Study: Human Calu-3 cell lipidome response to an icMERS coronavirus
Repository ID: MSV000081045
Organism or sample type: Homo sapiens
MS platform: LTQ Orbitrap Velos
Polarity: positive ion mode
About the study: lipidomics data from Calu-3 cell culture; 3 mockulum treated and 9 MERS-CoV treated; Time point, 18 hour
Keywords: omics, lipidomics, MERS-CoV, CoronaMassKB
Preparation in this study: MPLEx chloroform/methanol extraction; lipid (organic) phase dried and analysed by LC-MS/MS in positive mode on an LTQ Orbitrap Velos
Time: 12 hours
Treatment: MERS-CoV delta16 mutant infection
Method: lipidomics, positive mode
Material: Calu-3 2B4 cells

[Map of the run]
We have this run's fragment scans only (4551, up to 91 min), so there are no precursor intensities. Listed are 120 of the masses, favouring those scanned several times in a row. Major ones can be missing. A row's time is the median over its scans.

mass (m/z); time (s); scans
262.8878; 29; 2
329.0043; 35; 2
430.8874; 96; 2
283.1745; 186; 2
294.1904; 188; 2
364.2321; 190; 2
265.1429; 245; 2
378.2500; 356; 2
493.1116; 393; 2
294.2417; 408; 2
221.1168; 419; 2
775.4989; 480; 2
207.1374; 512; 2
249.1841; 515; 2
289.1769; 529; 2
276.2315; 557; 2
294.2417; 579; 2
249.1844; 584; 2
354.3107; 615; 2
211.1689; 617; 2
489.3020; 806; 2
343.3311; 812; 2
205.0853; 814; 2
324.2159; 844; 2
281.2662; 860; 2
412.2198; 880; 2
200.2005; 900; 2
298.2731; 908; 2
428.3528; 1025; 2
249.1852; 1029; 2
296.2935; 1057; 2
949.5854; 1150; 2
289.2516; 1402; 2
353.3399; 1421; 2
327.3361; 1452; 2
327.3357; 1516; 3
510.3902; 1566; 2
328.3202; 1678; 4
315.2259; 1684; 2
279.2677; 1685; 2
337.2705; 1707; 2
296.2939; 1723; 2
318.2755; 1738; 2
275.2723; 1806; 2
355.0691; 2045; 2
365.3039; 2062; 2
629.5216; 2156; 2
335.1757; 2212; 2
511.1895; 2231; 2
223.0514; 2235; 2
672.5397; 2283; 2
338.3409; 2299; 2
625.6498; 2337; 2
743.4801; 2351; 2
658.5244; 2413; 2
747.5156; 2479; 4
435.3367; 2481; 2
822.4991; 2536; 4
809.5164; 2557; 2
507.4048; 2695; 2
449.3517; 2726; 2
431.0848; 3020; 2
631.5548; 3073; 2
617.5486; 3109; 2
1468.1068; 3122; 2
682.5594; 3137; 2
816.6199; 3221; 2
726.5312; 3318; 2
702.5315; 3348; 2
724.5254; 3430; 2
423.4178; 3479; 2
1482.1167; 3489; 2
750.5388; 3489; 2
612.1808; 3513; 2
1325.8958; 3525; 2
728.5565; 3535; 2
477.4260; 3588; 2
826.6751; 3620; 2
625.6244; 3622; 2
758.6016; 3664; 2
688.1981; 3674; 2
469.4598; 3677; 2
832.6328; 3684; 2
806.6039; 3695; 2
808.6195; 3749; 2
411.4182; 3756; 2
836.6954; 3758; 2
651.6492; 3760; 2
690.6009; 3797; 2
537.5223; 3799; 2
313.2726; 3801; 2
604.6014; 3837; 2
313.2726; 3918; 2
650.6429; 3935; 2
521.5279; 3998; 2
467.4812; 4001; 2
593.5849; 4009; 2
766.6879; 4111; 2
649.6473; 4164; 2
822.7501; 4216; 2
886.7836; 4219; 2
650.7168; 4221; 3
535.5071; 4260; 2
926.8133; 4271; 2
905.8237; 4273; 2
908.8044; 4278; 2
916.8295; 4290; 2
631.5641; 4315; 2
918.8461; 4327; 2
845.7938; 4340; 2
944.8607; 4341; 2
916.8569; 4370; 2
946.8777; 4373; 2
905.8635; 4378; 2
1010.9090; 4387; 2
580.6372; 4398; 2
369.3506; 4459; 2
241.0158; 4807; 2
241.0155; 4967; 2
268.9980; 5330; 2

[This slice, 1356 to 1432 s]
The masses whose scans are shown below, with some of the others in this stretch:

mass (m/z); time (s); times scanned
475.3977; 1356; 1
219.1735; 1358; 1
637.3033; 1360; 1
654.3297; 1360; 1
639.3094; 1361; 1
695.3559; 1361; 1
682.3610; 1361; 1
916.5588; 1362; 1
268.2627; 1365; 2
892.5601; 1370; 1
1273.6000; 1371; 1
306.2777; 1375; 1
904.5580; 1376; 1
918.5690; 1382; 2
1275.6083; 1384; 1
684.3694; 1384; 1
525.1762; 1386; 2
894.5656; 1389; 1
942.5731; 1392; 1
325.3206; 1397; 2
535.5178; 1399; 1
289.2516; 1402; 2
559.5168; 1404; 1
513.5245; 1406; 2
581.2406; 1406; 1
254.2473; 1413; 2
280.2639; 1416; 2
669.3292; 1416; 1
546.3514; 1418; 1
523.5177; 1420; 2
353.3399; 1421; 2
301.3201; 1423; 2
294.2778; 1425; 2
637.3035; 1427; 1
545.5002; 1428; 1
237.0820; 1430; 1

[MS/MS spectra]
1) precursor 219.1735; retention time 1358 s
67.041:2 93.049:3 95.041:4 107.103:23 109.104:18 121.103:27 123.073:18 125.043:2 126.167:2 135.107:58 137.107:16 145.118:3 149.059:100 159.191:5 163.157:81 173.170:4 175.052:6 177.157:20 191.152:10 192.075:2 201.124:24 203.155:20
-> Best ion formula, uncertain: C15H23O+. A better scan would help confirm this. Much of the strong signal is not assigned to this ion.

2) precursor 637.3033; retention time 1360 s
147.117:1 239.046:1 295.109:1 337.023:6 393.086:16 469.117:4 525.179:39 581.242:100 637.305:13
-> Best ion formula, uncertain: C33H51O8P2+. Another ion of the same compound would help confirm this. Confidence 0.71.
Assigned peaks:
- 337.023 = C11H15O8P2+
- 393.086 = C15H23O8P2+
- 469.117 = C21H27O8P2+
- 525.179 = C25H35O8P2+
- 581.242 = C29H43O8P2+ loss of C4H8
- 637.305 = C33H51O8P2+ precursor

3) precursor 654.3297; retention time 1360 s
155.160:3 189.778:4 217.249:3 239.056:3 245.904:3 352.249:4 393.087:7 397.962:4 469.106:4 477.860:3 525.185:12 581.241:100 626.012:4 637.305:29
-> Best ion formula, uncertain: C33H54NO8P2+. Confidence 0.58.
Assigned peaks:
- 581.241 = C29H43O8P2+ loss of C4H11N
- 637.305 = C33H51O8P2+ loss of NH3
Candidates for C33H50O8P2 [M+NH4]+, with the chance of each:
- CC(C)(C)c1ccc(OP2(=O)OCC3(CO2)COP(=O)(Oc2ccc(C(C)(C)C)cc2C(C)(C)C)OC3)c(C(C)(C)C)c1 (33%)
- other (67%)

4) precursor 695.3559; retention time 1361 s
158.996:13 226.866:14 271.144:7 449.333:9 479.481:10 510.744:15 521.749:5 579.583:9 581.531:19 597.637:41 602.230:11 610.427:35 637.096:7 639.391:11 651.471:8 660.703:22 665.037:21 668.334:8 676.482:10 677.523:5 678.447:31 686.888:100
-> Best ion formula, uncertain: C35H57N2O8P2+. Another ion of the same compound would help confirm this. Much of the strong signal is not assigned to this ion.

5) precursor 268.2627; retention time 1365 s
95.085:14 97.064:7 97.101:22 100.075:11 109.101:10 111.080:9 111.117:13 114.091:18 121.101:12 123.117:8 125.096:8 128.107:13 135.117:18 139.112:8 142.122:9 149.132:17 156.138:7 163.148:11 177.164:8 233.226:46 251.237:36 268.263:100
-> Probably FA 17:1 amide, C17H33NO, as [M+H]+. Confidence 0.81.
Assigned peaks:
- 95.085 = C7H11+
- 97.064 = C6H9O+
- 97.101 = C7H13+
- 100.075 = C5H10NO+
- 109.101 = C8H13+
- 111.080 = C7H11O+
- 111.117 = C8H15+
- 114.091 = C6H12NO+
- 121.101 = C9H13+
- 123.117 = C9H15+
- 125.096 = C8H13O+
- 128.107 = C7H14NO+
- 135.117 = C10H15+
- 139.112 = C9H15O+
- 142.122 = C8H16NO+
- 156.138 = C9H18NO+
- 233.226 = C17H29+ loss of H2O + NH3
- 251.237 = C17H31O+ loss of NH3
- 268.263 = C17H34NO+ precursor

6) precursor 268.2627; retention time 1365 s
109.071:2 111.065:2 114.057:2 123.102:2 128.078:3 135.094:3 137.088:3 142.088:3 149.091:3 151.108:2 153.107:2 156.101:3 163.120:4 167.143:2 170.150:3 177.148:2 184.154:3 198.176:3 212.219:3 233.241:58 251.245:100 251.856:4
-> The ion is C17H34NO+. A better scan would help confirm this. Much of the strong signal is not assigned to this ion.

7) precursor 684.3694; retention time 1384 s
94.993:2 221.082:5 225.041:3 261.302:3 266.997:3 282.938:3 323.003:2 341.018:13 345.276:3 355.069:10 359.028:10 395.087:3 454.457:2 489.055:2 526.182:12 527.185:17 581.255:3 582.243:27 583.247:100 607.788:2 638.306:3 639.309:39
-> Likely siloxane background ion. A better scan would help confirm this. Confidence 0.93.

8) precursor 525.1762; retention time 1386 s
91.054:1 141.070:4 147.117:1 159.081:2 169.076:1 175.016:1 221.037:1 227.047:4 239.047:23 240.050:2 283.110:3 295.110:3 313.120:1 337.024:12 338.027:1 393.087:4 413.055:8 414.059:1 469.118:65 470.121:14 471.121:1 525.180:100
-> Best ion formula, uncertain: C29H25F4N2O3+. A better scan would help confirm this.

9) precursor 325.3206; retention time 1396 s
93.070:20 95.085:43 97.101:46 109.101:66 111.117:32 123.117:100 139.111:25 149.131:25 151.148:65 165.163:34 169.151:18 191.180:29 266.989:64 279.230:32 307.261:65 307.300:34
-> Best ion formula, uncertain: C20H41N2O+. A better scan would help confirm this. Confidence 0.73.
Assigned peaks:
- 93.070 = C7H9+
- 95.085 = C7H11+
- 97.101 = C7H13+
- 109.101 = C8H13+
- 111.117 = C8H15+
- 123.117 = C9H15+
- 139.111 = C9H15O+
- 151.148 = C11H19+
- 165.163 = C12H21+
Candidates for C20H40N2O [M+H]+, with the chance of each:
- [(Z)-nonadec-9-enyl]urea, CCCCCCCCCC=CCCCCCCCCNC(N)=O (4%)
- 20-aminoicos-9-enamide, NCCCCCCCCCCC=CCCCCCCCC(N)=O (3%)
- other (93%)

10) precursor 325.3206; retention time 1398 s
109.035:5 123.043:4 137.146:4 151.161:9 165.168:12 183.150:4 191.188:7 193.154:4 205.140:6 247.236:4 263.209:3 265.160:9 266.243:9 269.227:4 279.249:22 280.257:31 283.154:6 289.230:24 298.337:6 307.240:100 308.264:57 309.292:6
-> Best ion formula, uncertain: C20H41N2O+. A better scan would help confirm this. Much of the strong signal is not assigned to this ion.

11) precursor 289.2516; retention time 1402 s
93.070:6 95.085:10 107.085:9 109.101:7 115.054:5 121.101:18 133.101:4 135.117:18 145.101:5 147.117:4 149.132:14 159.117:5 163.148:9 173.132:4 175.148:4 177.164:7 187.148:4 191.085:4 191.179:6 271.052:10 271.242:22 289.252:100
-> Ion C20H33O+, likely [M+H-H2O]+ of C20H34O2; structure open. Confidence 0.81.
Assigned peaks:
- 93.070 = C7H9+
- 95.085 = C7H11+
- 107.085 = C8H11+
- 109.101 = C8H13+
- 115.054 = C9H7+
- 121.101 = C9H13+
- 133.101 = C10H13+
- 135.117 = C10H15+
- 145.101 = C11H13+
- 147.117 = C11H15+
- 149.132 = C11H17+
- 159.117 = C12H15+
- 163.148 = C12H19+
- 173.132 = C13H17+
- 175.148 = C13H19+
- 177.164 = C13H21+
- 187.148 = C14H19+
- 191.179 = C14H23+ loss of C6H10O
- 271.242 = C20H31+ loss of H2O
- 289.252 = C20H33O+ precursor

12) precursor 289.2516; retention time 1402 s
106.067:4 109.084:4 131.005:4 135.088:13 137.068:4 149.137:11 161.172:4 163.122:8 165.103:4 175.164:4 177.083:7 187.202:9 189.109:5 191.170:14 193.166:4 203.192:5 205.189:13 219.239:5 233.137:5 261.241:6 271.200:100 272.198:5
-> The ion is C20H33O+. A better scan would help confirm this. Much of the strong signal is not assigned to this ion.

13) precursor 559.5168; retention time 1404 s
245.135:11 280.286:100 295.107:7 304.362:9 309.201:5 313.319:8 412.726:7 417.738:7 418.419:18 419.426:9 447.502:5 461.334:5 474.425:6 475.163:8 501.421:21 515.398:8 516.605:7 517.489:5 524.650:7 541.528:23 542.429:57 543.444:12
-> Best ion formula, uncertain: C36H67N2O2+. A better scan would help confirm this.

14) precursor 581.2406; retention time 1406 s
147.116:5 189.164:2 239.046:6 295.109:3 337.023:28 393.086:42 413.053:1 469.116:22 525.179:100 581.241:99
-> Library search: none. Candidate ion formulas, none certain: C29H43O8P2+ 0.24; C23H42NaO15+ 0.13. Neutral losses: C4H8 to 525.179.

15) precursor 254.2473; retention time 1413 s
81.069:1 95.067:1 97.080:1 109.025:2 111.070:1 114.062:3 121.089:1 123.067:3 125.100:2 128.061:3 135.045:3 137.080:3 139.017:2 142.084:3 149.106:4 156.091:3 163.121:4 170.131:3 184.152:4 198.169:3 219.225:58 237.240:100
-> The ion is C16H32NO+. A better scan would help confirm this. Much of the strong signal is not assigned to this ion.

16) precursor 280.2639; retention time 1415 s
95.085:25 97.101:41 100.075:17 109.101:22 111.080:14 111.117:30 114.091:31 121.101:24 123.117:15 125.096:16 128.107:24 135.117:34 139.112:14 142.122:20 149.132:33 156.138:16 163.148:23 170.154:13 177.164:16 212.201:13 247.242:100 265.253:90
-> The ion is C18H34NO+. Confidence 0.99.
Assigned peaks:
- 95.085 = C7H11+
- 97.101 = C7H13+
- 100.075 = C5H10NO+
- 109.101 = C8H13+
- 111.080 = C7H11O+
- 111.117 = C8H15+
- 114.091 = C6H12NO+
- 121.101 = C9H13+
- 123.117 = C9H15+
- 125.096 = C8H13O+
- 128.107 = C7H14NO+
- 135.117 = C10H15+
- 139.112 = C9H15O+
- 142.122 = C8H16NO+
- 149.132 = C11H17+
- 156.138 = C9H18NO+
- 163.148 = C12H19+
- 170.154 = C10H20NO+
- 177.164 = C13H21+
- 212.201 = C13H26NO+ loss of C5H8

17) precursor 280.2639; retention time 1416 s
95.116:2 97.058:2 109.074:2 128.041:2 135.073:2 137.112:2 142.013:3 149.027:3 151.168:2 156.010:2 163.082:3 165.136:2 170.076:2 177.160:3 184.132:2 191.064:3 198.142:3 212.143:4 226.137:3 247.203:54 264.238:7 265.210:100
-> The ion is C18H34NO+. A better scan would help confirm this. Much of the strong signal is not assigned to this ion.

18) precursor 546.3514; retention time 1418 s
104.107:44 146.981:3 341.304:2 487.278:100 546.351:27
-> Probably LPC 18:0, C26H54NO7P, as [M+Na]+. Confidence 0.70.
Assigned peaks:
- 104.107 = C5H14NO+
- 487.278 = C23H45NaO7P+ loss of C3H9N
- 546.351 = C26H54NNaO7P+ precursor

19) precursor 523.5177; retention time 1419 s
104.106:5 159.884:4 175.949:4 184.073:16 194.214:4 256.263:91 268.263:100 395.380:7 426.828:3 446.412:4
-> Ion C33H67N2O2+, likely [M+H]+ of C33H66N2O2; structure open. Confidence 0.83. Class: Fatty Acyls.
Assigned peaks:
- 104.106 = C5H14NO+
- 256.263 = C16H34NO+
- 268.263 = C17H34NO+
Candidates for C33H66N2O2 [M+H]+, with the chance of each:
- N-[(hexadecanoylamino)methyl]hexadecanamide, CCCCCCCCCCCCCCCC(=O)NCNC(=O)CCCCCCCCCCCCCCC (48%)
- other (52%)

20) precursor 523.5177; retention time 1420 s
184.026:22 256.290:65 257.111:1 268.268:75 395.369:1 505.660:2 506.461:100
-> Best ion formula, uncertain: C33H67N2O2+. A better scan would help confirm this. Much of the strong signal is not assigned to this ion.

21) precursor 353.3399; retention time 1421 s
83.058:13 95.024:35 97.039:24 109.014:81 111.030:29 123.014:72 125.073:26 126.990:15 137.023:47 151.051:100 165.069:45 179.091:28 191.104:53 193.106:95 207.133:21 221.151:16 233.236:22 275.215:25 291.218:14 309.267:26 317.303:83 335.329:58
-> The ion is C23H45O2+. A better scan would help confirm this. Much of the strong signal is not assigned to this ion.

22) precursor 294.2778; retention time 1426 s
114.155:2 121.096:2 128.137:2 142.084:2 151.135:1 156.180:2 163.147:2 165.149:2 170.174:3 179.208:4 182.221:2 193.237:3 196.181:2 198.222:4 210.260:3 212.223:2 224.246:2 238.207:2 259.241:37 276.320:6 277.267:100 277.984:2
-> The ion is C19H36NO+. A better scan would help confirm this. Much of the strong signal is not assigned to this ion.

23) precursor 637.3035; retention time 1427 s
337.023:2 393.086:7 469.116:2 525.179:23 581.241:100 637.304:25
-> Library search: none. Candidate ion formulas, none certain: C29H49O15+ 0.59. Top candidate: [M+H]+ of C29H48O15. Under C29H49O15+: peaks explained: 581.241 C25H41O15+, 525.179 C21H33O15+, 393.086 C11H21O15+. Neutral losses: C4H8 to 581.241.

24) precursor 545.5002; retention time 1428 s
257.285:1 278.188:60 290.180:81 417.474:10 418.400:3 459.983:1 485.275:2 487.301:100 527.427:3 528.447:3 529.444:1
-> Best ion formula, uncertain: C33H66N2NaO2+. Another ion of the same compound would help confirm this.

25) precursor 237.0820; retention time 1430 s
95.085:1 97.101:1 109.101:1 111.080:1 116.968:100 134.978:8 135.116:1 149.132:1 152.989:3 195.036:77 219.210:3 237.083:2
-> Likely inorganic or metal-containing ion. Confidence 0.93.

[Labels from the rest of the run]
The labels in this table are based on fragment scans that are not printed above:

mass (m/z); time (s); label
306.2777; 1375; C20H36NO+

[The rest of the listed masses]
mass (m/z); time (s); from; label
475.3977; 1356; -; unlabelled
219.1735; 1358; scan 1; tentatively C15H23O+ (the spectrum may be mixed)
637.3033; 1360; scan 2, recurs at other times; tentatively C33H51O8P2+ (perhaps background, or a peak's tail)
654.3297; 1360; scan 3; tentatively C33H54NO8P2+
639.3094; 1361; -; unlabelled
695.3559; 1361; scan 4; tentatively C35H57N2O8P2+ (the spectrum may be mixed)
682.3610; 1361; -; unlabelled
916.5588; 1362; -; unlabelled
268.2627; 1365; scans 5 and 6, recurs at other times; likely FA 17:1 amide, C17H33NO [M+H]+, usually a lab contaminant (perhaps background, or a peak's tail)
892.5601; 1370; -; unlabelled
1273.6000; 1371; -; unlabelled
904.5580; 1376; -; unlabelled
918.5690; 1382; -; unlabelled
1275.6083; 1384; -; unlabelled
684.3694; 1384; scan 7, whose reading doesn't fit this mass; unlabelled
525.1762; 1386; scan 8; tentatively C29H25F4N2O3+
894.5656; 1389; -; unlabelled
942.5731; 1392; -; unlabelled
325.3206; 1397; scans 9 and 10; tentatively C20H41N2O+
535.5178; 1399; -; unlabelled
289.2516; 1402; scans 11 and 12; probably C20H34O2 [M+H-H2O]+
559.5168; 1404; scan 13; tentatively C36H67N2O2+
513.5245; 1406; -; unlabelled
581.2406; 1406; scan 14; unlabelled
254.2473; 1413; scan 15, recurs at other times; probably C16H32NO+ (the spectrum may be mixed) (perhaps background, or a peak's tail)
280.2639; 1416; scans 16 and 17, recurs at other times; C18H34NO+ (perhaps background, or a peak's tail)
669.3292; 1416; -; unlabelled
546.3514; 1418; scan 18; likely LPC 18:0, C26H54NO7P [M+Na]+
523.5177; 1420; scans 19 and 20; probably C33H66N2O2 [M+H]+
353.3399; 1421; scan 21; probably C23H45O2+ (the spectrum may be mixed)
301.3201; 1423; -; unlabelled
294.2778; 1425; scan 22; probably C19H36NO+ (the spectrum may be mixed)
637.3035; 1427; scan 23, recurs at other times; unlabelled (perhaps background, or a peak's tail)
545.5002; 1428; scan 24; tentatively C33H66N2NaO2+
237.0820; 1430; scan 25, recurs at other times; probably an inorganic or metal-containing ion (perhaps background, or a peak's tail)